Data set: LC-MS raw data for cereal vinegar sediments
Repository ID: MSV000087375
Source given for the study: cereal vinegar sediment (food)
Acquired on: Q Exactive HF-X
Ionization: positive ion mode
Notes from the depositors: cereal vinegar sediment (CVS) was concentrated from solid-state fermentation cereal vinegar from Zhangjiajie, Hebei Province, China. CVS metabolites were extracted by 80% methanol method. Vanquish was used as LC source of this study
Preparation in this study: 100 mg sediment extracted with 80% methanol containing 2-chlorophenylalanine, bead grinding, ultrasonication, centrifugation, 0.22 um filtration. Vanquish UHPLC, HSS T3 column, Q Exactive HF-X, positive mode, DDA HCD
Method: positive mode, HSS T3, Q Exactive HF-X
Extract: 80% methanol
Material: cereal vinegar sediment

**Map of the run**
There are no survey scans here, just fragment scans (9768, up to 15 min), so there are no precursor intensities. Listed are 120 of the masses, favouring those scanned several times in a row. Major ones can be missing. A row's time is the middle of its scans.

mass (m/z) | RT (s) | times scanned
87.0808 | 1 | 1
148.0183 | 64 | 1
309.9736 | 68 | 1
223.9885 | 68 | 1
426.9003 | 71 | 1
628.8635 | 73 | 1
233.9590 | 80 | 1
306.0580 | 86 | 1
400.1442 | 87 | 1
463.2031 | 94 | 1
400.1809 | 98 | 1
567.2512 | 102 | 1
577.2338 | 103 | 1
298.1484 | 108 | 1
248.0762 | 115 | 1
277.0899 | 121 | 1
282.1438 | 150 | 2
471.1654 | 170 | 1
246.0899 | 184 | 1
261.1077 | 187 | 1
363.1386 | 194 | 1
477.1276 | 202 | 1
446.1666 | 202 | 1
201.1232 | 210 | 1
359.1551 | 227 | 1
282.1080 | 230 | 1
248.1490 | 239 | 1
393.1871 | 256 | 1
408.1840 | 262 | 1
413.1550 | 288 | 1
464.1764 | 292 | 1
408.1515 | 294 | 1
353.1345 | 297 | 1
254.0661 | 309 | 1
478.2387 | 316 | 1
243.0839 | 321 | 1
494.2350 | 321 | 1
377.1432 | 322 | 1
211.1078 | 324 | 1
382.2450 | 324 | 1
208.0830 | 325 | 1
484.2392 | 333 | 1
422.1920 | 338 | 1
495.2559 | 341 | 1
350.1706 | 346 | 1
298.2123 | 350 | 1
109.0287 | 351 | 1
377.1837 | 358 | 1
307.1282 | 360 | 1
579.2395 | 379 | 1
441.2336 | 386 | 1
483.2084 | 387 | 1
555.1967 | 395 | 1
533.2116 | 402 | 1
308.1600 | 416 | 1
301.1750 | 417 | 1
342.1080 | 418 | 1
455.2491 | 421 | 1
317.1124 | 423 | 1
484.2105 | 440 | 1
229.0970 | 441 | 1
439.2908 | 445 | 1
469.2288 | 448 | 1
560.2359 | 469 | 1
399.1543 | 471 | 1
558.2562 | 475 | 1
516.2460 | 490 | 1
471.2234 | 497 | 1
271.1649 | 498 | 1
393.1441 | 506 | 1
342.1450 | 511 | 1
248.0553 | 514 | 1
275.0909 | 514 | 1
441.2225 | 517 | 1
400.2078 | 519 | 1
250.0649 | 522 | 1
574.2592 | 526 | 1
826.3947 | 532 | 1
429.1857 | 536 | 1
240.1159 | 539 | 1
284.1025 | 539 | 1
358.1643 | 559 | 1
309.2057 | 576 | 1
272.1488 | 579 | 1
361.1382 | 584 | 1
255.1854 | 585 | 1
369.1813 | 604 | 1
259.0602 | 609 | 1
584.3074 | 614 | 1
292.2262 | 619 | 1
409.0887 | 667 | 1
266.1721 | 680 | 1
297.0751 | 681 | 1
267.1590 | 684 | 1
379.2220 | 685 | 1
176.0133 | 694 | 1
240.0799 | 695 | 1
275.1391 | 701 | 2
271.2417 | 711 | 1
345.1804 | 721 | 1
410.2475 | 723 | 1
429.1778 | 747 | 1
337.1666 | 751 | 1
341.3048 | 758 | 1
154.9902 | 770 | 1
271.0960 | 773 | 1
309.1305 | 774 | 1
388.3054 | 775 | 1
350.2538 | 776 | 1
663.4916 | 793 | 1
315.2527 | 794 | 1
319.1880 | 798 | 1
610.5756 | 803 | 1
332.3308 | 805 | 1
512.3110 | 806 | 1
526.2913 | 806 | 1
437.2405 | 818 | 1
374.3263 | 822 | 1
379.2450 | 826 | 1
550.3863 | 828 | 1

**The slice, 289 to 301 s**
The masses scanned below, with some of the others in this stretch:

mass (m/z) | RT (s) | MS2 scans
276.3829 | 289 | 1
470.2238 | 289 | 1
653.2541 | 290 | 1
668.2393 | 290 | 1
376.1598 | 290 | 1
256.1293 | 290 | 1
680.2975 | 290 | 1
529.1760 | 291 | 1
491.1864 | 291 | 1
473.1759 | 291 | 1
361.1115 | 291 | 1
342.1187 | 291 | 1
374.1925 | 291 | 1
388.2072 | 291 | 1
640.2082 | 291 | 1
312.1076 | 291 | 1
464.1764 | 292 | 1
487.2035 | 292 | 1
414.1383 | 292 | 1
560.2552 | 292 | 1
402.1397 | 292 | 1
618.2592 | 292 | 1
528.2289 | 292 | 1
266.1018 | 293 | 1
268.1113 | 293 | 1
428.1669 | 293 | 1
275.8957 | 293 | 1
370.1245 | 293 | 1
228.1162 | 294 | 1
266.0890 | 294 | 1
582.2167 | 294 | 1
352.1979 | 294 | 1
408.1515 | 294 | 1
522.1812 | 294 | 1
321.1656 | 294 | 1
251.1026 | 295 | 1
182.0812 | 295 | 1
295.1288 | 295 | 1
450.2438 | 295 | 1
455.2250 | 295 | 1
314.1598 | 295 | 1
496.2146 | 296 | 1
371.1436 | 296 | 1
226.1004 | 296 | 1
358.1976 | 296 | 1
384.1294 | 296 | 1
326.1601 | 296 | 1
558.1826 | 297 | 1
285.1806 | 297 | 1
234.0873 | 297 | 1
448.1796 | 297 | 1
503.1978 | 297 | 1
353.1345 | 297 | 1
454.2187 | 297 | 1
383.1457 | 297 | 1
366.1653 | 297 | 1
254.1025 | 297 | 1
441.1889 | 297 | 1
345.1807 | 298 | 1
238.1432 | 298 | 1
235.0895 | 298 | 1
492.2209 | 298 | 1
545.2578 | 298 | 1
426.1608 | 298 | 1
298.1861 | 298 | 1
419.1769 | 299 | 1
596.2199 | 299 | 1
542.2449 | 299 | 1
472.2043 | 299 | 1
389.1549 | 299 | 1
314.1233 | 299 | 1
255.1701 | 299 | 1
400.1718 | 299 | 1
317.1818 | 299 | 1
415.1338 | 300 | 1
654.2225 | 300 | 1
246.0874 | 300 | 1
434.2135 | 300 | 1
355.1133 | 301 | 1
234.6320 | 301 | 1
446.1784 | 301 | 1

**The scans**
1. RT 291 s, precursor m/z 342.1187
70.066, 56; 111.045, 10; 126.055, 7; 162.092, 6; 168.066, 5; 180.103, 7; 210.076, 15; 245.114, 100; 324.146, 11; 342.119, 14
By mass alone: 126.055 C6H8NO2+, 111.045 C6H7O2+, 70.066 C4H8N+.

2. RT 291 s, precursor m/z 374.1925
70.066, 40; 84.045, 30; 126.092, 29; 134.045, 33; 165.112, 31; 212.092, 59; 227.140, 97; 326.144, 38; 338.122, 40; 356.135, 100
By mass alone: 126.092 C7H12NO+, 84.045 C4H6NO+.

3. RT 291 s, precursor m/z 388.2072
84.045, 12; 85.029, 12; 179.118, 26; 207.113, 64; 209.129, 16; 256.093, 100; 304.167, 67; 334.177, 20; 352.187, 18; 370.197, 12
Losses from the precursor: 2 H2O to 352.187, 3 H2O to 334.177. By mass alone: 85.029 C4H5O2+, 84.045 C4H6NO+.

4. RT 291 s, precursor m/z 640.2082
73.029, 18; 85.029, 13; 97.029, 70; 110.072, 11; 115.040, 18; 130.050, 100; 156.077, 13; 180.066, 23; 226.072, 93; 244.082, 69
By mass alone: 156.077 C6H10N3O2+, 130.050 C5H8NO3+, 115.040 C5H7O3+, 110.072 C5H8N3+, 97.029 C5H5O2+, 85.029 C4H5O2+.

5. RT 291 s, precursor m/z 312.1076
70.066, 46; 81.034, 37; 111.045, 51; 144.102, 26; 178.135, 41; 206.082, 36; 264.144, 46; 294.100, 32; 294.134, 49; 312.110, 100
By mass alone: 144.102 C7H14NO2+, 111.045 C6H7O2+, 81.034 C5H5O+.

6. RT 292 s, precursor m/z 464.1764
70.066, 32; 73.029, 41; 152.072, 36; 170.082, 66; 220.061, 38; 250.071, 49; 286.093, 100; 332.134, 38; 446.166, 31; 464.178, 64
Likely formula C19H29NO12 ([M+H]+, ion C19H30NO12+). This scan alone may not settle the call. Confidence 0.73.
Peak assignments: 70.066: C4H8N+; 73.029: C3H5O2+; 152.072: C8H10NO2+; 170.082: C8H12NO3+; 220.061: C11H10NO4+; 286.093: C12H16NO7+ (loss of C7H14O5); 332.134: C14H22NO8+ (loss of C5H8O4); 446.166: C19H28NO11+ (loss of H2O); 464.178: C19H30NO12+ precursor

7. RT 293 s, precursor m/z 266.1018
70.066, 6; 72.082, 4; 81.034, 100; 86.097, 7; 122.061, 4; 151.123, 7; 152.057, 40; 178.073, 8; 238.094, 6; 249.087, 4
Ion formula probably C13H16NO5+. Another ion of the same compound would help confirm this. Confidence 0.60.
Peak assignments: 70.066: C4H8N+ (loss of C9H8O5); 72.082: C4H10N+ (loss of C9H6O5); 81.034: C5H5O+ (loss of C8H11NO4); 86.097: C5H12N+ (loss of C8H4O5); 122.061: C7H8NO+ (loss of C6H8O4); 178.073: C6H12NO5+ (loss of C7H4)

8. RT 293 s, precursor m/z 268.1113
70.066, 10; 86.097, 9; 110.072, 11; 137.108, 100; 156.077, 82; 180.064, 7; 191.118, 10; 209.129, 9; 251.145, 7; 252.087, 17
By mass alone: 156.077 C6H10N3O2+, 137.108 C8H13N2+, 110.072 C5H8N3+, 86.097 C5H12N+, 70.066 C4H8N+. Formula candidates: C12H18N3O2S+, score 0.48.

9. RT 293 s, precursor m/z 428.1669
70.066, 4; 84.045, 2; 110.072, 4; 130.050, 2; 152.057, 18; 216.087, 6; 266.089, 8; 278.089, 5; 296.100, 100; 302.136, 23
Formula candidates: C19H30N3O4S2+, score 0.36.

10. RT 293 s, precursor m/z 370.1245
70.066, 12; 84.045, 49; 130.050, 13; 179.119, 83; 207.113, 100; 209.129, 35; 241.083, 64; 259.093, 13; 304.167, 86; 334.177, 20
Ion formula probably C15H20N3O8+. Confidence 0.57.
Peak assignments: 70.066: C4H8N+; 84.045: C4H6NO+; 130.050: C5H8NO3+; 179.119: C10H15N2O+ (loss of C5H5NO7); 207.113: C11H15N2O2+ (loss of C4H5NO6); 209.129: C11H17N2O2+ (loss of C4H3NO6); 241.083: C10H13N2O5+ (loss of C5H7NO3); 259.093: C10H15N2O6+ (loss of C5H5NO2)

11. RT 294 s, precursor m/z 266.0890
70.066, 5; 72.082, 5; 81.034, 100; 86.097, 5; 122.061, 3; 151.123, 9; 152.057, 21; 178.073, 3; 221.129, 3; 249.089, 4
By mass alone: 86.097 C5H12N+, 81.034 C5H5O+.

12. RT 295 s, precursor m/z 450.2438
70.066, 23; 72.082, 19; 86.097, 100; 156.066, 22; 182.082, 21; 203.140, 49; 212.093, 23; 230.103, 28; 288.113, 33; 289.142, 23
By mass alone: 86.097 C5H12N+, 70.066 C4H8N+.

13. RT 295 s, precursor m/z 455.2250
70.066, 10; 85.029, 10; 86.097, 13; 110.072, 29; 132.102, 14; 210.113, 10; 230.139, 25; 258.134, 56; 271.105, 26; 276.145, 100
Ion formula probably C19H31N6O7+. Confidence 0.54.
Peak assignments: 70.066: C4H8N+; 85.029: C4H5O2+; 86.097: C5H12N+; 110.072: C5H8N3+; 132.102: C6H14NO2+; 210.113: C11H16NO3+; 230.139: C11H20NO4+; 258.134: C12H20NO5+ (loss of C7H11N5O2); 271.105: C10H15N4O5+ (loss of C9H16N2O2); 276.145: C12H22NO6+ (loss of C7H9N5O)

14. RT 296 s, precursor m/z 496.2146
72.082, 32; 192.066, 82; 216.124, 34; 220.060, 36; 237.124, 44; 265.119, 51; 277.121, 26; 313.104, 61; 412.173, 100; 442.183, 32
By mass alone: 72.082 C4H10N+.

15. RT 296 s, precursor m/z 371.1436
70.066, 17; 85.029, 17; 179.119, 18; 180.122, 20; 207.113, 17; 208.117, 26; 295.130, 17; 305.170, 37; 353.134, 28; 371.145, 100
Losses from the precursor: H2O to 353.134. By mass alone: 85.029 C4H5O2+, 70.066 C4H8N+.

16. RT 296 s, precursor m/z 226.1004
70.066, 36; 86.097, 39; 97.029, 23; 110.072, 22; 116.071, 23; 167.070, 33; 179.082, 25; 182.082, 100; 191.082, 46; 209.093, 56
By mass alone: 110.072 C5H8N3+, 86.097 C5H12N+.

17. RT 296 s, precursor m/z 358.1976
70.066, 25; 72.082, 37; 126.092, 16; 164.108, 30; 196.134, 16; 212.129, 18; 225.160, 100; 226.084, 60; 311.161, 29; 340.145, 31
By mass alone: 164.108 C10H14NO+, 126.092 C7H12NO+, 72.082 C4H10N+, 70.066 C4H8N+.

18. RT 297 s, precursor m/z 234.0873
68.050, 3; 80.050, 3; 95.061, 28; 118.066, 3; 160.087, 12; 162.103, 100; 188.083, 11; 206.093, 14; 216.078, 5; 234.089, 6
Composition C11H12N3O3+; not identified further. Confidence 0.97.
Peak assignments: 95.061: C5H7N2+ (loss of C6H5NO3); 160.087: C9H10N3+ (loss of C2H2O3); 162.103: C9H12N3+ (loss of C2O3); 188.083: C10H10N3O+ (loss of CH2O2); 206.093: C10H12N3O2+ (loss of CO); 216.078: C11H10N3O2+ (loss of H2O); 234.089: C11H12N3O3+ precursor
Structure candidates for C11H11N3O3 [M+H]+, most likely first: 16% O=Cc1cccn1C(Cc1cnc[nH]1)C(=O)O (in silico); 84% not listed

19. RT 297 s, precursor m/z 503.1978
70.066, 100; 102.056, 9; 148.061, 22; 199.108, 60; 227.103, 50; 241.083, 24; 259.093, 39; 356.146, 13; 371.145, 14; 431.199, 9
Likely formula C20H30N4O11 ([M+H]+, ion C20H31N4O11+). Confidence 0.97.
Peak assignments: 70.066: C4H8N+; 102.056: C4H8NO2+; 148.061: C5H10NO4+; 199.108: C9H15N2O3+; 227.103: C10H15N2O4+; 241.083: C10H13N2O5+; 259.093: C10H15N2O6+; 356.146: C15H22N3O7+ (loss of C5H9NO4); 371.145: C16H23N2O8+ (loss of C4H8N2O3)

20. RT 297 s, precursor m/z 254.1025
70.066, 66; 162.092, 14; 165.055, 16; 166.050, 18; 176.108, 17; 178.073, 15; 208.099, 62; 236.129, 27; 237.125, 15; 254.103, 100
Composition C12H16NO5+; not identified further. Confidence 0.99. Likely class: Carboxylic acids and derivatives.
Peak assignments: 70.066: C4H8N+ (loss of C8H8O5); 162.092: C10H12NO+ (loss of C2H4O4); 165.055: C9H9O3+ (loss of C3H7NO2); 166.050: C8H8NO3+ (loss of C4H8O2); 176.108: C11H14NO+ (loss of CH2O4); 254.103: C12H16NO5+ precursor

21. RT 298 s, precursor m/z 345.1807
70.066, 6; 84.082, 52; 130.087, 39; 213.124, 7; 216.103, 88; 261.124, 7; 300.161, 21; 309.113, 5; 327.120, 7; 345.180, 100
Composition C19H25N2O4+; not identified further. Confidence 0.97.
Peak assignments: 70.066: C4H8N+; 84.082: C5H10N+; 130.087: C6H12NO2+; 213.124: C10H17N2O3+ (loss of C9H8O); 216.103: C13H14NO2+ (loss of C6H11NO2); 261.124: C14H17N2O3+ (loss of C5H8O); 300.161: C18H22NO3+ (loss of CH3NO); 345.180: C19H25N2O4+ precursor

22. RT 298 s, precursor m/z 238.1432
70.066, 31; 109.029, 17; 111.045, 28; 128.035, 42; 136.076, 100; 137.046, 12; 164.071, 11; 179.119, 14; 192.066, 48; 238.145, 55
By mass alone: 137.046 C5H5N4O+, 136.076 C8H10NO+, 128.035 C5H6NO3+, 111.045 C6H7O2+, 109.029 C6H5O2+.

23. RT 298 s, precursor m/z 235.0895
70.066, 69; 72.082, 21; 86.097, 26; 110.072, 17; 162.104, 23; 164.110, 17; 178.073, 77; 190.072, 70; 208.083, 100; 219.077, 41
No annotation.

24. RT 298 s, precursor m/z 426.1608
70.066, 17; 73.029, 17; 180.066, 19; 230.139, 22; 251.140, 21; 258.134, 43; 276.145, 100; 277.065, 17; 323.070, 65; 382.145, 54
Ion formula probably C16H28NO12+. Confidence 0.72.
Peak assignments: 70.066: C4H8N+; 73.029: C3H5O2+; 180.066: C9H10NO3+; 230.139: C11H20NO4+ (loss of C5H8O8); 258.134: C12H20NO5+ (loss of C4H8O7); 276.145: C12H22NO6+ (loss of C4H6O6)

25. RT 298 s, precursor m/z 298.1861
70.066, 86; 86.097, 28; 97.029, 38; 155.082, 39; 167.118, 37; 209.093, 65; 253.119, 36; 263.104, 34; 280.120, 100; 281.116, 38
Ion formula probably C12H28NO7+. This spectrum alone may not be enough to confirm it.

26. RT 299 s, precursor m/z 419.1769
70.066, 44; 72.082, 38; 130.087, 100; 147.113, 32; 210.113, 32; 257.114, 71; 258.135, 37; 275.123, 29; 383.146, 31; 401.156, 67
By mass alone: 147.113 C6H15N2O2+, 130.087 C6H12NO2+, 72.082 C4H10N+.

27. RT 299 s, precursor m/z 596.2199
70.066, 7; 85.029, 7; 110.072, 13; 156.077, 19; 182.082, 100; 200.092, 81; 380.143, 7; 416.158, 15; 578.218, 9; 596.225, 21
Losses from the precursor: C6H12O6 to 416.158. By mass alone: 156.077 C6H10N3O2+, 110.072 C5H8N3+, 85.029 C4H5O2+, 70.066 C4H8N+.

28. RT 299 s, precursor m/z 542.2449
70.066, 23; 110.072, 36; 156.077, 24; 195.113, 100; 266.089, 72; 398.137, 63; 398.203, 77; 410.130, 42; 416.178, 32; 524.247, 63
By mass alone: 156.077 C6H10N3O2+, 110.072 C5H8N3+, 70.066 C4H8N+.

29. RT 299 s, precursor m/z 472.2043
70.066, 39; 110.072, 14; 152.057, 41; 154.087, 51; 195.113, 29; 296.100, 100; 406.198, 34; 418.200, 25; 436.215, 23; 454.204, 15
By mass alone: 154.087 C8H12NO2+, 110.072 C5H8N3+.

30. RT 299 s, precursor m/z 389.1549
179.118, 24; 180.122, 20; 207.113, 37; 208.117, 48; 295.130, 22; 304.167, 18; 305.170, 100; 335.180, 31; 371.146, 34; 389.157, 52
Losses from the precursor: H2O to 371.146.

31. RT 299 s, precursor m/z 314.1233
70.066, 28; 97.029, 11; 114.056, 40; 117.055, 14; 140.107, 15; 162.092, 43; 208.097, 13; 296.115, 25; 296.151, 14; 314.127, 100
Losses from the precursor: H2O to 296.115. By mass alone: 140.107 C8H14NO+, 117.055 C5H9O3+, 114.056 C5H8NO2+, 97.029 C5H5O2+.

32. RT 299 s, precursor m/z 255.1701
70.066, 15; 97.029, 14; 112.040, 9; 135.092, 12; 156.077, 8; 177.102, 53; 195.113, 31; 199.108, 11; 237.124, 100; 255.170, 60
Losses from the precursor: C4H8 to 199.108. By mass alone: 135.092 C8H11N2+, 112.040 C5H6NO2+, 97.029 C5H5O2+, 70.066 C4H8N+.

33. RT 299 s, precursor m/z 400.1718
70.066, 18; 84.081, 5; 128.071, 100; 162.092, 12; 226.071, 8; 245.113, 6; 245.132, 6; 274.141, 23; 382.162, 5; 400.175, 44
Ion formula probably C17H26N3O8+. Confidence 0.56.
Peak assignments: 70.066: C4H8N+; 84.081: C5H10N+; 128.071: C6H10NO2+; 162.092: C10H12NO+; 226.071: C10H12NO5+ (loss of C7H14N2O3); 274.141: C11H20N3O5+ (loss of C6H6O3); 382.162: C17H24N3O7+ (loss of H2O); 400.175: C17H26N3O8+ precursor

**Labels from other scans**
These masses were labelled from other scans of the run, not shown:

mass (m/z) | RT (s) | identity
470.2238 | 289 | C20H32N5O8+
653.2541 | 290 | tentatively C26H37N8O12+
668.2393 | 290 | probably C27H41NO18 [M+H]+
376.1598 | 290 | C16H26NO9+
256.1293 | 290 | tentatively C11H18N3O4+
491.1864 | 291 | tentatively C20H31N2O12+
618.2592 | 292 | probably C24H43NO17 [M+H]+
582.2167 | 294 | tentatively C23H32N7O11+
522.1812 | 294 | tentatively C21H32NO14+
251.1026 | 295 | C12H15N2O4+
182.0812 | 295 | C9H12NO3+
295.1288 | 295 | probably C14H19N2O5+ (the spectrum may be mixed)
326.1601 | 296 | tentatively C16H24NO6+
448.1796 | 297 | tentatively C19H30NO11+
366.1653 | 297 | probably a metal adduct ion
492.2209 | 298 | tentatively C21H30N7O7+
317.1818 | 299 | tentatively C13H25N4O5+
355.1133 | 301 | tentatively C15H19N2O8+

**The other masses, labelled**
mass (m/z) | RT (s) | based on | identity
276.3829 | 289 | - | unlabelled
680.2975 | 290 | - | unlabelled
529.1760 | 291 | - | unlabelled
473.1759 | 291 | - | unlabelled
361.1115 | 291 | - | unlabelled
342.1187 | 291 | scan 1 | unlabelled
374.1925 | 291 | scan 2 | unlabelled
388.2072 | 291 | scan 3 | unlabelled
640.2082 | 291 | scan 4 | unlabelled
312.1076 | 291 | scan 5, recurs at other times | unlabelled (perhaps background, or a peak's tail)
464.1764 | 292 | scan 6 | probably C19H29NO12 [M+H]+
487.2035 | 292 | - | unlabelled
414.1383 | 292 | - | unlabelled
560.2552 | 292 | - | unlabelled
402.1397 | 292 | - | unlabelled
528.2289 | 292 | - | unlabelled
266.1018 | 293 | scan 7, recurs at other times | tentatively C13H16NO5+ (perhaps background, or a peak's tail)
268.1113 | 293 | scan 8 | unlabelled
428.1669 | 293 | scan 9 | unlabelled
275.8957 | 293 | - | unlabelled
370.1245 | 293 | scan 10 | tentatively C15H20N3O8+
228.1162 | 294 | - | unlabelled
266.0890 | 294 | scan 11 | unlabelled
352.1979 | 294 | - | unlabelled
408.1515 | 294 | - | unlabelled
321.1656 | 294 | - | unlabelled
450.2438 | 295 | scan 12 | unlabelled
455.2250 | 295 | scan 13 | tentatively C19H31N6O7+
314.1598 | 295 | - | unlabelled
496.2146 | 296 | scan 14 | unlabelled
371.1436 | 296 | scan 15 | unlabelled
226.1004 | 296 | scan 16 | unlabelled
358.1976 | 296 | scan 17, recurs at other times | unlabelled (perhaps background, or a peak's tail)
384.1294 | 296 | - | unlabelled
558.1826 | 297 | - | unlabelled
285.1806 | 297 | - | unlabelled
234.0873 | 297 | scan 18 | C11H12N3O3+
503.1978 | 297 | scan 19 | probably C20H30N4O11 [M+H]+
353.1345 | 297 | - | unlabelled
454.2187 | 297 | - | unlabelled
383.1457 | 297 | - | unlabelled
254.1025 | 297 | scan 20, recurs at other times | C12H16NO5+ (perhaps background, or a peak's tail)
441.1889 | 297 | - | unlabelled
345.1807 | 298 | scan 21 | C19H25N2O4+
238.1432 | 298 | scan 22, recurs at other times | unlabelled (perhaps background, or a peak's tail)
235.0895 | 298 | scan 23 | unlabelled
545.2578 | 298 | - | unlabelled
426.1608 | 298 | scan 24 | tentatively C16H28NO12+
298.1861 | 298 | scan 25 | tentatively C12H28NO7+
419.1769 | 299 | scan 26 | unlabelled
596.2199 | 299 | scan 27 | unlabelled
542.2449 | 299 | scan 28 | unlabelled
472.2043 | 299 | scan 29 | unlabelled
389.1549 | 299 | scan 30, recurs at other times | unlabelled (perhaps background, or a peak's tail)
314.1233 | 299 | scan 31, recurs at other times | unlabelled (perhaps background, or a peak's tail)
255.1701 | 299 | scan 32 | unlabelled
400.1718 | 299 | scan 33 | tentatively C17H26N3O8+
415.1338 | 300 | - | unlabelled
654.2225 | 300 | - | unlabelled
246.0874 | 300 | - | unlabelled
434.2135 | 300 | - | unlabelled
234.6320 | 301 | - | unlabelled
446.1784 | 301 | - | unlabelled